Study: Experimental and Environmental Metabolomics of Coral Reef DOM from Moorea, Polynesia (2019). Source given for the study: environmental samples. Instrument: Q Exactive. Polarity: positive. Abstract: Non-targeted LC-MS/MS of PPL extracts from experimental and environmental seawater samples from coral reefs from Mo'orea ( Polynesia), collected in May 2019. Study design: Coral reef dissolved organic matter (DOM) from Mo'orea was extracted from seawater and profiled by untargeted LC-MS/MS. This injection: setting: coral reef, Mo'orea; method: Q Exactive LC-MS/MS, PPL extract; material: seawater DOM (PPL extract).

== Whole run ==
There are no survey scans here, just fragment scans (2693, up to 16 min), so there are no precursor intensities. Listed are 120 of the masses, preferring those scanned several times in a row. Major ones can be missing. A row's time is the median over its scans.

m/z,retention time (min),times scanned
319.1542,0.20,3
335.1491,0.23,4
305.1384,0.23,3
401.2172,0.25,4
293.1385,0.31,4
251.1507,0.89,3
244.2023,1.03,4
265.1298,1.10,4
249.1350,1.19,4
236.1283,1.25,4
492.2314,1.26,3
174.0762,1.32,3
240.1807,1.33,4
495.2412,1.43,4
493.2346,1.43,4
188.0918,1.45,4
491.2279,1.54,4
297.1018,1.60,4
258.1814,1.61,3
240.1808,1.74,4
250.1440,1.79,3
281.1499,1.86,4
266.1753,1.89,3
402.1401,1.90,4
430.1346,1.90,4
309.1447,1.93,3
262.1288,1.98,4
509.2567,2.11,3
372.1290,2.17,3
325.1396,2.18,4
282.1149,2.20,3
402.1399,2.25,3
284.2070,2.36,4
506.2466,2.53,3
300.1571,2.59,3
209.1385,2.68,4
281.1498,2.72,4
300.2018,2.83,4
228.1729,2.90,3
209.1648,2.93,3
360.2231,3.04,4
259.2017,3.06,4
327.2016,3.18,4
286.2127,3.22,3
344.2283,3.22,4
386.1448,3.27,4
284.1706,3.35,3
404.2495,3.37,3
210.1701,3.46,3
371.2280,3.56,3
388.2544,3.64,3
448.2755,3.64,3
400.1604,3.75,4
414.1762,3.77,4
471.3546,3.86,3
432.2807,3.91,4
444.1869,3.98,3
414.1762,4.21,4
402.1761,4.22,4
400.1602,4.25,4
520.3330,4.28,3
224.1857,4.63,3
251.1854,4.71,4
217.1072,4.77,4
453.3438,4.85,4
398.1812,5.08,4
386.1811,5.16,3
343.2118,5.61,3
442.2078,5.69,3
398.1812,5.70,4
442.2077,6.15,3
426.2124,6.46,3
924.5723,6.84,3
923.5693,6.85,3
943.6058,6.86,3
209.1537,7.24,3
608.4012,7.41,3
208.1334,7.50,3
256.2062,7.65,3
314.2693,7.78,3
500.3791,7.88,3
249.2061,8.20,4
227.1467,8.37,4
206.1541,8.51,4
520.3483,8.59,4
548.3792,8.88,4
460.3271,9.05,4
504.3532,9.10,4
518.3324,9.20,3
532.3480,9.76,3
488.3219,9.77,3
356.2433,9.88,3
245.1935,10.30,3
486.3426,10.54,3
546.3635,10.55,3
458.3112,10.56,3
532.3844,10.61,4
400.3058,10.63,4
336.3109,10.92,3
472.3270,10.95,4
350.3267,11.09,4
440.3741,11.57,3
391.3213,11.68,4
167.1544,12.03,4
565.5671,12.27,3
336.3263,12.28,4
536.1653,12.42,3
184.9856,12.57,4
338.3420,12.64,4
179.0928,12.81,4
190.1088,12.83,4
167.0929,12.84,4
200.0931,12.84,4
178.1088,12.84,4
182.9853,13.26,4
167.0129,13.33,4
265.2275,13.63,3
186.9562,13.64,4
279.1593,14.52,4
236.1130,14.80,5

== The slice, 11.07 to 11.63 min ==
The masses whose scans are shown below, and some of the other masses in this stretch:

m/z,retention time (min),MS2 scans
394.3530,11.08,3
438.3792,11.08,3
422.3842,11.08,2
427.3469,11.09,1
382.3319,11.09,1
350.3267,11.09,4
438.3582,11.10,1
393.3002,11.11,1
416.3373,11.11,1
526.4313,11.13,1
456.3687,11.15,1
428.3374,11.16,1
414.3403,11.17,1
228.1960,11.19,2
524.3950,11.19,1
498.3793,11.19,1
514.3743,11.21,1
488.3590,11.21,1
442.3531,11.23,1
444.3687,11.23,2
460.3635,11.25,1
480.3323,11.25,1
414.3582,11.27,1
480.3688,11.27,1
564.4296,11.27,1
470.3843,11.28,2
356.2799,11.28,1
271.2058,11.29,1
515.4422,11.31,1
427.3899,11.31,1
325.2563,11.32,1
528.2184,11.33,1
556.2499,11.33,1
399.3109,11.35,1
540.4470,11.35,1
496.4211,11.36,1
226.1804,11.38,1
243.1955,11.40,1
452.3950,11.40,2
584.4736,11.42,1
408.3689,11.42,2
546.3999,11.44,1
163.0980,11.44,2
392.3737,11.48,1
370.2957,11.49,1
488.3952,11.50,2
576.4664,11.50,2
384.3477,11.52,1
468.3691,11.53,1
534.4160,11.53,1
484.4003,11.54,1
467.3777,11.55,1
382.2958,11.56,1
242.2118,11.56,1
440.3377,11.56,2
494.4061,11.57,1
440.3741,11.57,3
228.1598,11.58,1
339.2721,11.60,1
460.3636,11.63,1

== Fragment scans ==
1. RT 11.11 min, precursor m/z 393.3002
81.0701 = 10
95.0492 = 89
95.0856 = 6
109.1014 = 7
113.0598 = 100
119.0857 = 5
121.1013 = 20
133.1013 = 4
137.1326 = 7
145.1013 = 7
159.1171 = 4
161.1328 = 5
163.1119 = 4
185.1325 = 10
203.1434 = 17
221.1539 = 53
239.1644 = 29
Composition C24H41O4+; not identified further.
Peaks: 81.0701 C6H9+; 95.0492 C6H7O+; 95.0856 C7H11+; 109.1014 C8H13+; 113.0598 C6H9O2+; 119.0857 C9H11+; 121.1013 C9H13+; 133.1013 C10H13+; 137.1326 C10H17+; 145.1013 C11H13+; 159.1171 C12H15+; 161.1328 C12H17+; 163.1119 C11H15O+; 185.1325 C14H17+; 203.1434 C14H19O+; 221.1539 C14H21O2+; 239.1644 C14H23O3+

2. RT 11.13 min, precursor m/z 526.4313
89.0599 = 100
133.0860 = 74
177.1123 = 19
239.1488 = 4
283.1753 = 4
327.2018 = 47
Likely formula C27H56O8 ([M+NH4]+, ion C27H60NO8+).
Possible structures for C27H56O8 [M+NH4]+ (probability): CCCCCCCCCCCCCOCCOCCOCCOCCOCCOCCOCCO 19%; CCCCCCCCCCCC(C)OCCOCCOCCOCCOCCOCCOCCO (in silico) 10%; other 71%
Peaks: 239.1488 C10H23O6+; 283.1753 C12H27O7+; 327.2018 C14H31O8+

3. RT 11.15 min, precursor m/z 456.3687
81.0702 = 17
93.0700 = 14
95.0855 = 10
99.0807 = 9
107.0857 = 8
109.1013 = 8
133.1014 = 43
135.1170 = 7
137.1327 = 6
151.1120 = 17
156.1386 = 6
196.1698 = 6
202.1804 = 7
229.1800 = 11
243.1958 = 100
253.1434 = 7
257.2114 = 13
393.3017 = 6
Composition C26H50NO5+; not identified further.
Peaks: 81.0702 C6H9+; 93.0700 C7H9+; 95.0855 C7H11+; 99.0807 C6H11O+; 107.0857 C8H11+; 109.1013 C8H13+; 133.1014 C10H13+; 135.1170 C10H15+; 137.1327 C10H17+; 151.1120 C10H15O+; 156.1386 C9H18NO+; 196.1698 C12H22NO+; 202.1804 C11H24NO2+; 229.1800 C13H25O3+; 243.1958 C14H27O3+; 257.2114 C15H29O3+; 393.3017 C24H41O4+

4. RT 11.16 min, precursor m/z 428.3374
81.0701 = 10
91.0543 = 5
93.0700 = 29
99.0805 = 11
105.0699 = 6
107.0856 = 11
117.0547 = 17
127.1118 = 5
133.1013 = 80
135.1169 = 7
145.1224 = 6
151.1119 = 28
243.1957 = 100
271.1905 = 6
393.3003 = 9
Composition C24H46NO5+; not identified further.
Peaks: 81.0701 C6H9+; 91.0543 C7H7+; 93.0700 C7H9+; 99.0805 C6H11O+; 105.0699 C8H9+; 107.0856 C8H11+; 117.0547 C5H9O3+; 127.1118 C8H15O+; 133.1013 C10H13+; 135.1169 C10H15+; 145.1224 C8H17O2+; 151.1119 C10H15O+; 243.1957 C14H27O3+; 271.1905 C15H27O4+; 393.3003 C24H41O4+

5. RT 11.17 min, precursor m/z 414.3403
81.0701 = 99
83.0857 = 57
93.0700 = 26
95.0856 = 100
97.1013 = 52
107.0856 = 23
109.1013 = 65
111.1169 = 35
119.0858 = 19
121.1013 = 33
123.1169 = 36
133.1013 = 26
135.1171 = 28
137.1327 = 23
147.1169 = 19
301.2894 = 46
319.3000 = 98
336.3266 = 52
Best ion formula, uncertain: C24H48NO2S+.
Peaks: 81.0701 C6H9+; 83.0857 C6H11+; 93.0700 C7H9+; 95.0856 C7H11+; 97.1013 C7H13+; 107.0856 C8H11+; 109.1013 C8H13+; 111.1169 C8H15+; 119.0858 C9H11+; 121.1013 C9H13+; 123.1169 C9H15+; 133.1013 C10H13+; 135.1171 C10H15+; 137.1327 C10H17+; 147.1169 C11H15+; 301.2894 C22H37+; 319.3000 C22H39O+; 336.3266 C22H42NO+

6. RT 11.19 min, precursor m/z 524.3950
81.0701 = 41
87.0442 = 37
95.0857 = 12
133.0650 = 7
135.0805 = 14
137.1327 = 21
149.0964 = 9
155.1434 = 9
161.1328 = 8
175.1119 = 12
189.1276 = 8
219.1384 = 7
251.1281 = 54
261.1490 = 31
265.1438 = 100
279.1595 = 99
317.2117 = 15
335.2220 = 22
Best ion formula, uncertain: C30H54NO6+.
Peaks: 81.0701 C6H9+; 87.0442 C4H7O2+; 95.0857 C7H11+; 133.0650 C9H9O+; 135.0805 C9H11O+; 137.1327 C10H17+; 149.0964 C10H13O+; 155.1434 C10H19O+; 161.1328 C12H17+; 175.1119 C12H15O+; 189.1276 C13H17O+; 219.1384 C14H19O2+; 251.1281 C14H19O4+; 261.1490 C16H21O3+; 265.1438 C15H21O4+; 279.1595 C16H23O4+; 335.2220 C20H31O4+

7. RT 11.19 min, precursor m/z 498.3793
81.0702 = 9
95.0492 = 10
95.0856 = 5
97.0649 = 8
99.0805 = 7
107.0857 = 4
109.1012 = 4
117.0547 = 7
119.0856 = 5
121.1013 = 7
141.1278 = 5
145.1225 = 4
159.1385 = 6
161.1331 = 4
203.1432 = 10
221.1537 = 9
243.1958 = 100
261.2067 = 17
Likely formula C28H48O6 ([M+NH4]+, ion C28H52NO6+).
Peaks: 81.0702 C6H9+; 95.0492 C6H7O+; 95.0856 C7H11+; 97.0649 C6H9O+; 99.0805 C6H11O+; 107.0857 C8H11+; 109.1012 C8H13+; 117.0547 C5H9O3+; 119.0856 C9H11+; 121.1013 C9H13+; 141.1278 C9H17O+; 145.1225 C8H17O2+; 159.1385 C9H19O2+; 161.1331 C12H17+; 203.1432 C14H19O+; 221.1537 C14H21O2+; 243.1958 C14H27O3+; 261.2067 C14H29O4+

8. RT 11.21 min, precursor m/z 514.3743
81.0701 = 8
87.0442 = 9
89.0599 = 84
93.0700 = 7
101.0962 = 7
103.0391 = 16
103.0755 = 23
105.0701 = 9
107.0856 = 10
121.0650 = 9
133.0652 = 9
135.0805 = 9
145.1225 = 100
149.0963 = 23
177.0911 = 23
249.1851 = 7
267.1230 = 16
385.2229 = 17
Likely formula C28H48O7 ([M+NH4]+, ion C28H52NO7+).
Peaks: 81.0701 C6H9+; 87.0442 C4H7O2+; 93.0700 C7H9+; 101.0962 C6H13O+; 103.0391 C4H7O3+; 103.0755 C5H11O2+; 105.0701 C8H9+; 107.0856 C8H11+; 121.0650 C8H9O+; 133.0652 C9H9O+; 135.0805 C9H11O+; 145.1225 C8H17O2+; 149.0963 C10H13O+; 177.0911 C11H13O2+; 249.1851 C16H25O2+; 267.1230 C14H19O5+; 385.2229 C20H33O7+

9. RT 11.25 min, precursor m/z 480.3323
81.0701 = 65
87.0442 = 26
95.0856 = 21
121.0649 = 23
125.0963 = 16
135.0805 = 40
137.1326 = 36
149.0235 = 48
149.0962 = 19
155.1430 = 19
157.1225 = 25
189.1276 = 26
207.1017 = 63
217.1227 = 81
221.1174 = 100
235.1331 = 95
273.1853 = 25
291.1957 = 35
Best ion formula, uncertain: C27H46NO6+.
Peaks: 81.0701 C6H9+; 87.0442 C4H7O2+; 95.0856 C7H11+; 121.0649 C8H9O+; 125.0963 C8H13O+; 135.0805 C9H11O+; 137.1326 C10H17+; 149.0235 C8H5O3+; 149.0962 C10H13O+; 155.1430 C10H19O+; 157.1225 C9H17O2+; 189.1276 C13H17O+; 207.1017 C12H15O3+; 217.1227 C14H17O2+; 221.1174 C13H17O3+; 235.1331 C14H19O3+; 273.1853 C18H25O2+; 291.1957 C18H27O3+

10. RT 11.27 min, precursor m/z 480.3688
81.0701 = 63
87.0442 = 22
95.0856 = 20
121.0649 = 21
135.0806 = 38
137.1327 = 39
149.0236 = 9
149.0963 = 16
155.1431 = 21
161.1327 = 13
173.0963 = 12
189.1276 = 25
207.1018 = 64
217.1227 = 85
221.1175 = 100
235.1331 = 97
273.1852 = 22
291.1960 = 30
Composition C28H50NO5+; not identified further.
Peaks: 81.0701 C6H9+; 87.0442 C4H7O2+; 95.0856 C7H11+; 121.0649 C8H9O+; 135.0806 C9H11O+; 137.1327 C10H17+; 149.0236 C8H5O3+; 149.0963 C10H13O+; 155.1431 C10H19O+; 161.1327 C12H17+; 173.0963 C12H13O+; 189.1276 C13H17O+; 207.1018 C12H15O3+; 217.1227 C14H17O2+; 221.1175 C13H17O3+; 235.1331 C14H19O3+; 291.1960 C18H27O3+

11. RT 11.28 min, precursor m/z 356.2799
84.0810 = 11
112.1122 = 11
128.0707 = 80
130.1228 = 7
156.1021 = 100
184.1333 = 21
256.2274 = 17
Composition C20H38NO4+; not identified further.
Peaks: 84.0810 C5H10N+; 112.1122 C7H14N+; 128.0707 C6H10NO2+; 130.1228 C7H16NO+; 156.1021 C8H14NO2+; 184.1333 C10H18NO2+; 256.2274 C15H30NO2+

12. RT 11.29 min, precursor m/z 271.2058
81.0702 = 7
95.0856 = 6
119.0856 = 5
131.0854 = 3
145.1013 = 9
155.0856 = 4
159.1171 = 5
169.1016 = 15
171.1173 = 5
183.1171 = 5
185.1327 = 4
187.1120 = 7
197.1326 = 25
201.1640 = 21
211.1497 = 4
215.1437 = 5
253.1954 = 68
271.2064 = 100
Composition C19H27O+; not identified further.
Peaks: 81.0702 C6H9+; 95.0856 C7H11+; 119.0856 C9H11+; 131.0854 C10H11+; 145.1013 C11H13+; 155.0856 C12H11+; 159.1171 C12H15+; 169.1016 C13H13+; 171.1173 C13H15+; 183.1171 C14H15+; 185.1327 C14H17+; 187.1120 C13H15O+; 197.1326 C15H17+; 201.1640 C15H21+; 215.1437 C15H19O+; 253.1954 C19H25+; 271.2064 C19H27O+ (precursor)

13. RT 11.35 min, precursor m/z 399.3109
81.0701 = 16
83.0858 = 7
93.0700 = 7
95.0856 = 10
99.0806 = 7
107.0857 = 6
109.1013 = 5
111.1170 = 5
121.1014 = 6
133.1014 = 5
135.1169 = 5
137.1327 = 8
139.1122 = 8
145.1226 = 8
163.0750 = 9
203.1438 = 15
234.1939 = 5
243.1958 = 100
Likely formula C23H42O5 ([M+H]+, ion C23H43O5+).
Peaks: 81.0701 C6H9+; 83.0858 C6H11+; 93.0700 C7H9+; 95.0856 C7H11+; 99.0806 C6H11O+; 107.0857 C8H11+; 109.1013 C8H13+; 111.1170 C8H15+; 121.1014 C9H13+; 133.1014 C10H13+; 135.1169 C10H15+; 137.1327 C10H17+; 139.1122 C9H15O+; 145.1226 C8H17O2+; 163.0750 C10H11O2+; 203.1438 C14H19O+; 243.1958 C14H27O3+

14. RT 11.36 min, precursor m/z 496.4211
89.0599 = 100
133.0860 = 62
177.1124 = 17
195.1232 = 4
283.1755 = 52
Likely formula C26H54O7 ([M+NH4]+, ion C26H58NO7+). Likely class: Organooxygen compounds.
Peaks: 195.1232 C8H19O5+; 283.1755 C12H27O7+

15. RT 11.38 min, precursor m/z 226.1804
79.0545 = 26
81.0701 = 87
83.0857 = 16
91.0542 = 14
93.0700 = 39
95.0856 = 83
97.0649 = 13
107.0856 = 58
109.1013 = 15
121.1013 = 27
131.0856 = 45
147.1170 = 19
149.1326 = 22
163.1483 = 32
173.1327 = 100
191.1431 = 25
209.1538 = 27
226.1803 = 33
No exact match. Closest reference: Brassylic acid, O=C(O)CCCCCCCCCCCC(=O)O ([M+H-H2O]+ 227.1642), shifted by -0.9840 (+HN -O). Ion formula C13H24NO2+. Suggests O replaced by NH (such as acid to amide). The scaffold is a hypothesis.
Peaks: 79.0545 C6H7+; 81.0701 C6H9+; 83.0857 C6H11+; 91.0542 C7H7+; 93.0700 C7H9+; 95.0856 C7H11+; 97.0649 C6H9O+; 107.0856 C8H11+; 109.1013 C8H13+; 121.1013 C9H13+; 131.0856 C10H11+; 147.1170 C11H15+; 149.1326 C11H17+; 163.1483 C12H19+; 173.1327 C13H17+; 191.1431 C13H19O+; 209.1538 C13H21O2+; 226.1803 C13H24NO2+ (precursor)

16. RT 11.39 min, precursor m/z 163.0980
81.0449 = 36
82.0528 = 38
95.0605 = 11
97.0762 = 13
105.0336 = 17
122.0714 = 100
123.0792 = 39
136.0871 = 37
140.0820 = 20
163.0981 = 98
Composition C8H11N4+; not identified further.
Peaks: 81.0449 C4H5N2+; 95.0605 C5H7N2+; 97.0762 C5H9N2+; 122.0714 C6H8N3+; 123.0792 C6H9N3+•; 136.0871 C7H10N3+; 163.0981 C8H11N4+ (precursor)

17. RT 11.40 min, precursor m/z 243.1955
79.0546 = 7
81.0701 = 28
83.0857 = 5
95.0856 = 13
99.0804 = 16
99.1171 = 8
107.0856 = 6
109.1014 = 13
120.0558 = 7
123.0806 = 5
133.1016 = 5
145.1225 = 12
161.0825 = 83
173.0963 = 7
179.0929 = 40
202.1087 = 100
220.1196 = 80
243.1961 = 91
Best ion formula, uncertain: C14H27O3+. May be an in-source fragment. Some main peaks are unassigned, so the spectrum may be mixed.

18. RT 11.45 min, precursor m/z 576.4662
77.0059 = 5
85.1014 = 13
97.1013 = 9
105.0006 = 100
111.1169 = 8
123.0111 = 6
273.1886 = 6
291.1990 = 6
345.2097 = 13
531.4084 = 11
Likely formula C32H62O5S ([M+NH4]+, ion C32H66NO5S+). Likely class: Carboxylic acids and derivatives.
Peaks: 77.0059 C2H5OS+; 85.1014 C6H13+; 97.1013 C7H13+; 105.0006 C3H5O2S+; 111.1169 C8H15+; 123.0111 C3H7O3S+; 273.1886 C15H29O2S+; 291.1990 C15H31O3S+; 531.4084 C30H59O5S+

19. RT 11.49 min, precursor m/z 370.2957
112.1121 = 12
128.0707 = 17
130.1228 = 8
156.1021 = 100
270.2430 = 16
Composition C21H40NO4+; not identified further.
Peaks: 112.1121 C7H14N+; 128.0707 C6H10NO2+; 130.1228 C7H16NO+; 156.1021 C8H14NO2+; 270.2430 C16H32NO2+

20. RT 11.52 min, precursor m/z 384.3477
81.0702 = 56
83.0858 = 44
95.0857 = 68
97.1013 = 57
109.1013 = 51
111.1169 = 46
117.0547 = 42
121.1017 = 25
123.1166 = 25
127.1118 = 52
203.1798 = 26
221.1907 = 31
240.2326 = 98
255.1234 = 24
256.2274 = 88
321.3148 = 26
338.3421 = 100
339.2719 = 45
Likely formula C23H45NO3 ([M+H]+, ion C23H46NO3+).
Peaks: 81.0702 C6H9+; 83.0858 C6H11+; 95.0857 C7H11+; 97.1013 C7H13+; 109.1013 C8H13+; 111.1169 C8H15+; 117.0547 C5H9O3+; 121.1017 C9H13+; 123.1166 C9H15+; 127.1118 C8H15O+; 203.1798 C15H23+; 240.2326 C15H30NO+; 256.2274 C15H30NO2+; 321.3148 C22H41O+; 338.3421 C22H44NO+

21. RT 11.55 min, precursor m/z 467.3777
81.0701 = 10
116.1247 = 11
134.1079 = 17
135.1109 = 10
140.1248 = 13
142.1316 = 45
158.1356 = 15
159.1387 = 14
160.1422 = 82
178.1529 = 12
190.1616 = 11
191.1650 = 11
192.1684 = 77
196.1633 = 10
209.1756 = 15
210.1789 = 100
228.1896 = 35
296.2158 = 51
Small ions: 159.1387 C9H19O2+, 81.0701 C6H9+.

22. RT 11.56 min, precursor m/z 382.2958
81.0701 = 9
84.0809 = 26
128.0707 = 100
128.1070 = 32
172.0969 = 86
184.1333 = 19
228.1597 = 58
Best ion formula, uncertain: C22H40NO4+.
Peaks: 81.0701 C6H9+; 84.0809 C5H10N+; 128.0707 C6H10NO2+; 128.1070 C7H14NO+; 172.0969 C8H14NO3+; 184.1333 C10H18NO2+; 228.1597 C12H22NO3+

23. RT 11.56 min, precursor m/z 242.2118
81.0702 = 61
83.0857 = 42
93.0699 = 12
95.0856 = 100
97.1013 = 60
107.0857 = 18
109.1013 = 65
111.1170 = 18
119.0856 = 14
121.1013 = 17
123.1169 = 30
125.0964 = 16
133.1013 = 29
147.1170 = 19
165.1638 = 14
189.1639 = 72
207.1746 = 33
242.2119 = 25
Composition C14H28NO2+; not identified further.
Peaks: 81.0702 C6H9+; 83.0857 C6H11+; 93.0699 C7H9+; 95.0856 C7H11+; 97.1013 C7H13+; 107.0857 C8H11+; 109.1013 C8H13+; 111.1170 C8H15+; 119.0856 C9H11+; 121.1013 C9H13+; 123.1169 C9H15+; 125.0964 C8H13O+; 133.1013 C10H13+; 147.1170 C11H15+; 165.1638 C12H21+; 189.1639 C14H21+; 207.1746 C14H23O+; 242.2119 C14H28NO2+ (precursor)

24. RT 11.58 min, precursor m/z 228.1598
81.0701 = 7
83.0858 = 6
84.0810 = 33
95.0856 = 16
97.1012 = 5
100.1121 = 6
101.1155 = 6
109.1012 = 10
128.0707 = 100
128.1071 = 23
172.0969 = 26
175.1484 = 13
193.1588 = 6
Likely formula C12H21NO3 ([M+H]+, ion C12H22NO3+).
Possible structures for C12H21NO3 [M+H]+ (probability): tert-butyl 2-(2-oxoethyl)piperidine-1-carboxylate, CC(C)(C)OC(=O)N1CCCCC1CC=O 38%; tert-butyl 2-methyl-2-(2-oxoethyl)pyrrolidine-1-carboxylate, CC(C)(C)OC(=O)N1CCCC1(C)CC=O 4%; tert-butyl 2-acetylpiperidine-1-carboxylate, CC(=O)C1CCCCN1C(=O)OC(C)(C)C 3%; other 55%
Peaks: 81.0701 C6H9+; 83.0858 C6H11+; 84.0810 C5H10N+; 95.0856 C7H11+; 97.1012 C7H13+; 100.1121 C6H14N+; 109.1012 C8H13+; 128.0707 C6H10NO2+; 128.1071 C7H14NO+; 172.0969 C8H14NO3+

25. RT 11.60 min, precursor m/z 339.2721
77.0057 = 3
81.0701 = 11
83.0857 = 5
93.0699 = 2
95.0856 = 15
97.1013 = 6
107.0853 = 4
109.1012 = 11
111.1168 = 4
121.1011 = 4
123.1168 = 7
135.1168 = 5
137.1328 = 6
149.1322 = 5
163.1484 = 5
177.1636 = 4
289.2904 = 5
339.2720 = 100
Formula only (level 4): ion C21H39OS+; adduct uncertain.
Peaks: 77.0057 C2H5OS+; 81.0701 C6H9+; 83.0857 C6H11+; 93.0699 C7H9+; 95.0856 C7H11+; 97.1013 C7H13+; 107.0853 C8H11+; 109.1012 C8H13+; 111.1168 C8H15+; 121.1011 C9H13+; 123.1168 C9H15+; 135.1168 C10H15+; 137.1328 C10H17+; 149.1322 C11H17+; 163.1484 C12H19+; 177.1636 C13H21+; 289.2904 C21H37+; 339.2720 C21H39OS+ (precursor)

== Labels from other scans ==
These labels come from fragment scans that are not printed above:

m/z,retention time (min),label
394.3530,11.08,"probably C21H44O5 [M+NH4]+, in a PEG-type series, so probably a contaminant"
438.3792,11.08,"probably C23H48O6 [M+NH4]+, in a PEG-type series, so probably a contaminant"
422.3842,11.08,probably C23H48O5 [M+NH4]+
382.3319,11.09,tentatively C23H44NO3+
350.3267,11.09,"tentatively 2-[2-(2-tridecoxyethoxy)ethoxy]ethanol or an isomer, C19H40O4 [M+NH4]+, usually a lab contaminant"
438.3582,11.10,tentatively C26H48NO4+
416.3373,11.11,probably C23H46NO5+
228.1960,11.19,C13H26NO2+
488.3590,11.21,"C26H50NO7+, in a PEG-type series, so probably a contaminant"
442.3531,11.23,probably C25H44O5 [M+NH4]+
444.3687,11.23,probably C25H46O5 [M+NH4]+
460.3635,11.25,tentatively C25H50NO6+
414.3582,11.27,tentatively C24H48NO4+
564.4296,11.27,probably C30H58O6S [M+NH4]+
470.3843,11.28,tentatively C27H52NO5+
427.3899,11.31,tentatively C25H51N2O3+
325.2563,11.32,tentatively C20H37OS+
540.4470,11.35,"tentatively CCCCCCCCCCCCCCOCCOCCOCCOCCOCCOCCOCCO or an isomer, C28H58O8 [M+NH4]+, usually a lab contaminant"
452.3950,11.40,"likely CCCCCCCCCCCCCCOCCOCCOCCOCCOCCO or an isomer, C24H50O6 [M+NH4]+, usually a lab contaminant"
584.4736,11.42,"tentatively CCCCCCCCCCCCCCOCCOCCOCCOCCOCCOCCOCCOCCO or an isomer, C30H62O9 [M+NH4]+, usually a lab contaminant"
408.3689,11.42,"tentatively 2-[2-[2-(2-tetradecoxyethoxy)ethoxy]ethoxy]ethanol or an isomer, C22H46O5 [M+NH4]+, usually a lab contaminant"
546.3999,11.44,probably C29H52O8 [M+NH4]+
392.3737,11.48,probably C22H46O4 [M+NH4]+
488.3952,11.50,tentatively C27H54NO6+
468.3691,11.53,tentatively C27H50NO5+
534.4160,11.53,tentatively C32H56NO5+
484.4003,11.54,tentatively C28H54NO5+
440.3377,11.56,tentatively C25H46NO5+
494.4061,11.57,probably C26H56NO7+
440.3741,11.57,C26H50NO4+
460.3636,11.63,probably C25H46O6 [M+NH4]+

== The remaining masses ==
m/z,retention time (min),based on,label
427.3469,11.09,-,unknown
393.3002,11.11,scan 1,C24H41O4+
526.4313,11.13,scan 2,"probably C27H56O8 [M+NH4]+, in a PEG-type series, so probably a contaminant"
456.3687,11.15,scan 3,C26H50NO5+
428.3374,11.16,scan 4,C24H46NO5+
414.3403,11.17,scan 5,tentatively C24H48NO2S+
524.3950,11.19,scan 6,tentatively C30H54NO6+
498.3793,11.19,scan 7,probably C28H48O6 [M+NH4]+
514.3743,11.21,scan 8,probably C28H48O7 [M+NH4]+
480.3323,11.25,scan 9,tentatively C27H46NO6+
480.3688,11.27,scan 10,C28H50NO5+
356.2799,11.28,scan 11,"C20H38NO4+, in a PEG-type series, so probably a contaminant"
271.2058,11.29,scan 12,C19H27O+
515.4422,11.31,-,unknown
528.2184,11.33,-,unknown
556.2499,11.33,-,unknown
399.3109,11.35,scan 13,probably C23H42O5 [M+H]+
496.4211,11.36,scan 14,"probably C26H54O7 [M+NH4]+, in a PEG-type series, so probably a contaminant"
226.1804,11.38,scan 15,C13H24NO2+
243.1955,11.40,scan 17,tentatively C14H27O3+ (the spectrum may be mixed)
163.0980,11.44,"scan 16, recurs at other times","C8H11N4+ (perhaps background, or a peak's tail)"
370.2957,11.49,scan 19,C21H40NO4+
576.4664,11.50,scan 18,probably C32H62O5S [M+NH4]+
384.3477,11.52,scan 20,probably C23H45NO3 [M+H]+
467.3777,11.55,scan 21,unknown
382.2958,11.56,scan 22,tentatively C22H40NO4+
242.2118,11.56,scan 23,C14H28NO2+
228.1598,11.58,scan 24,probably C12H21NO3 [M+H]+
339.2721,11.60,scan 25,C21H39OS+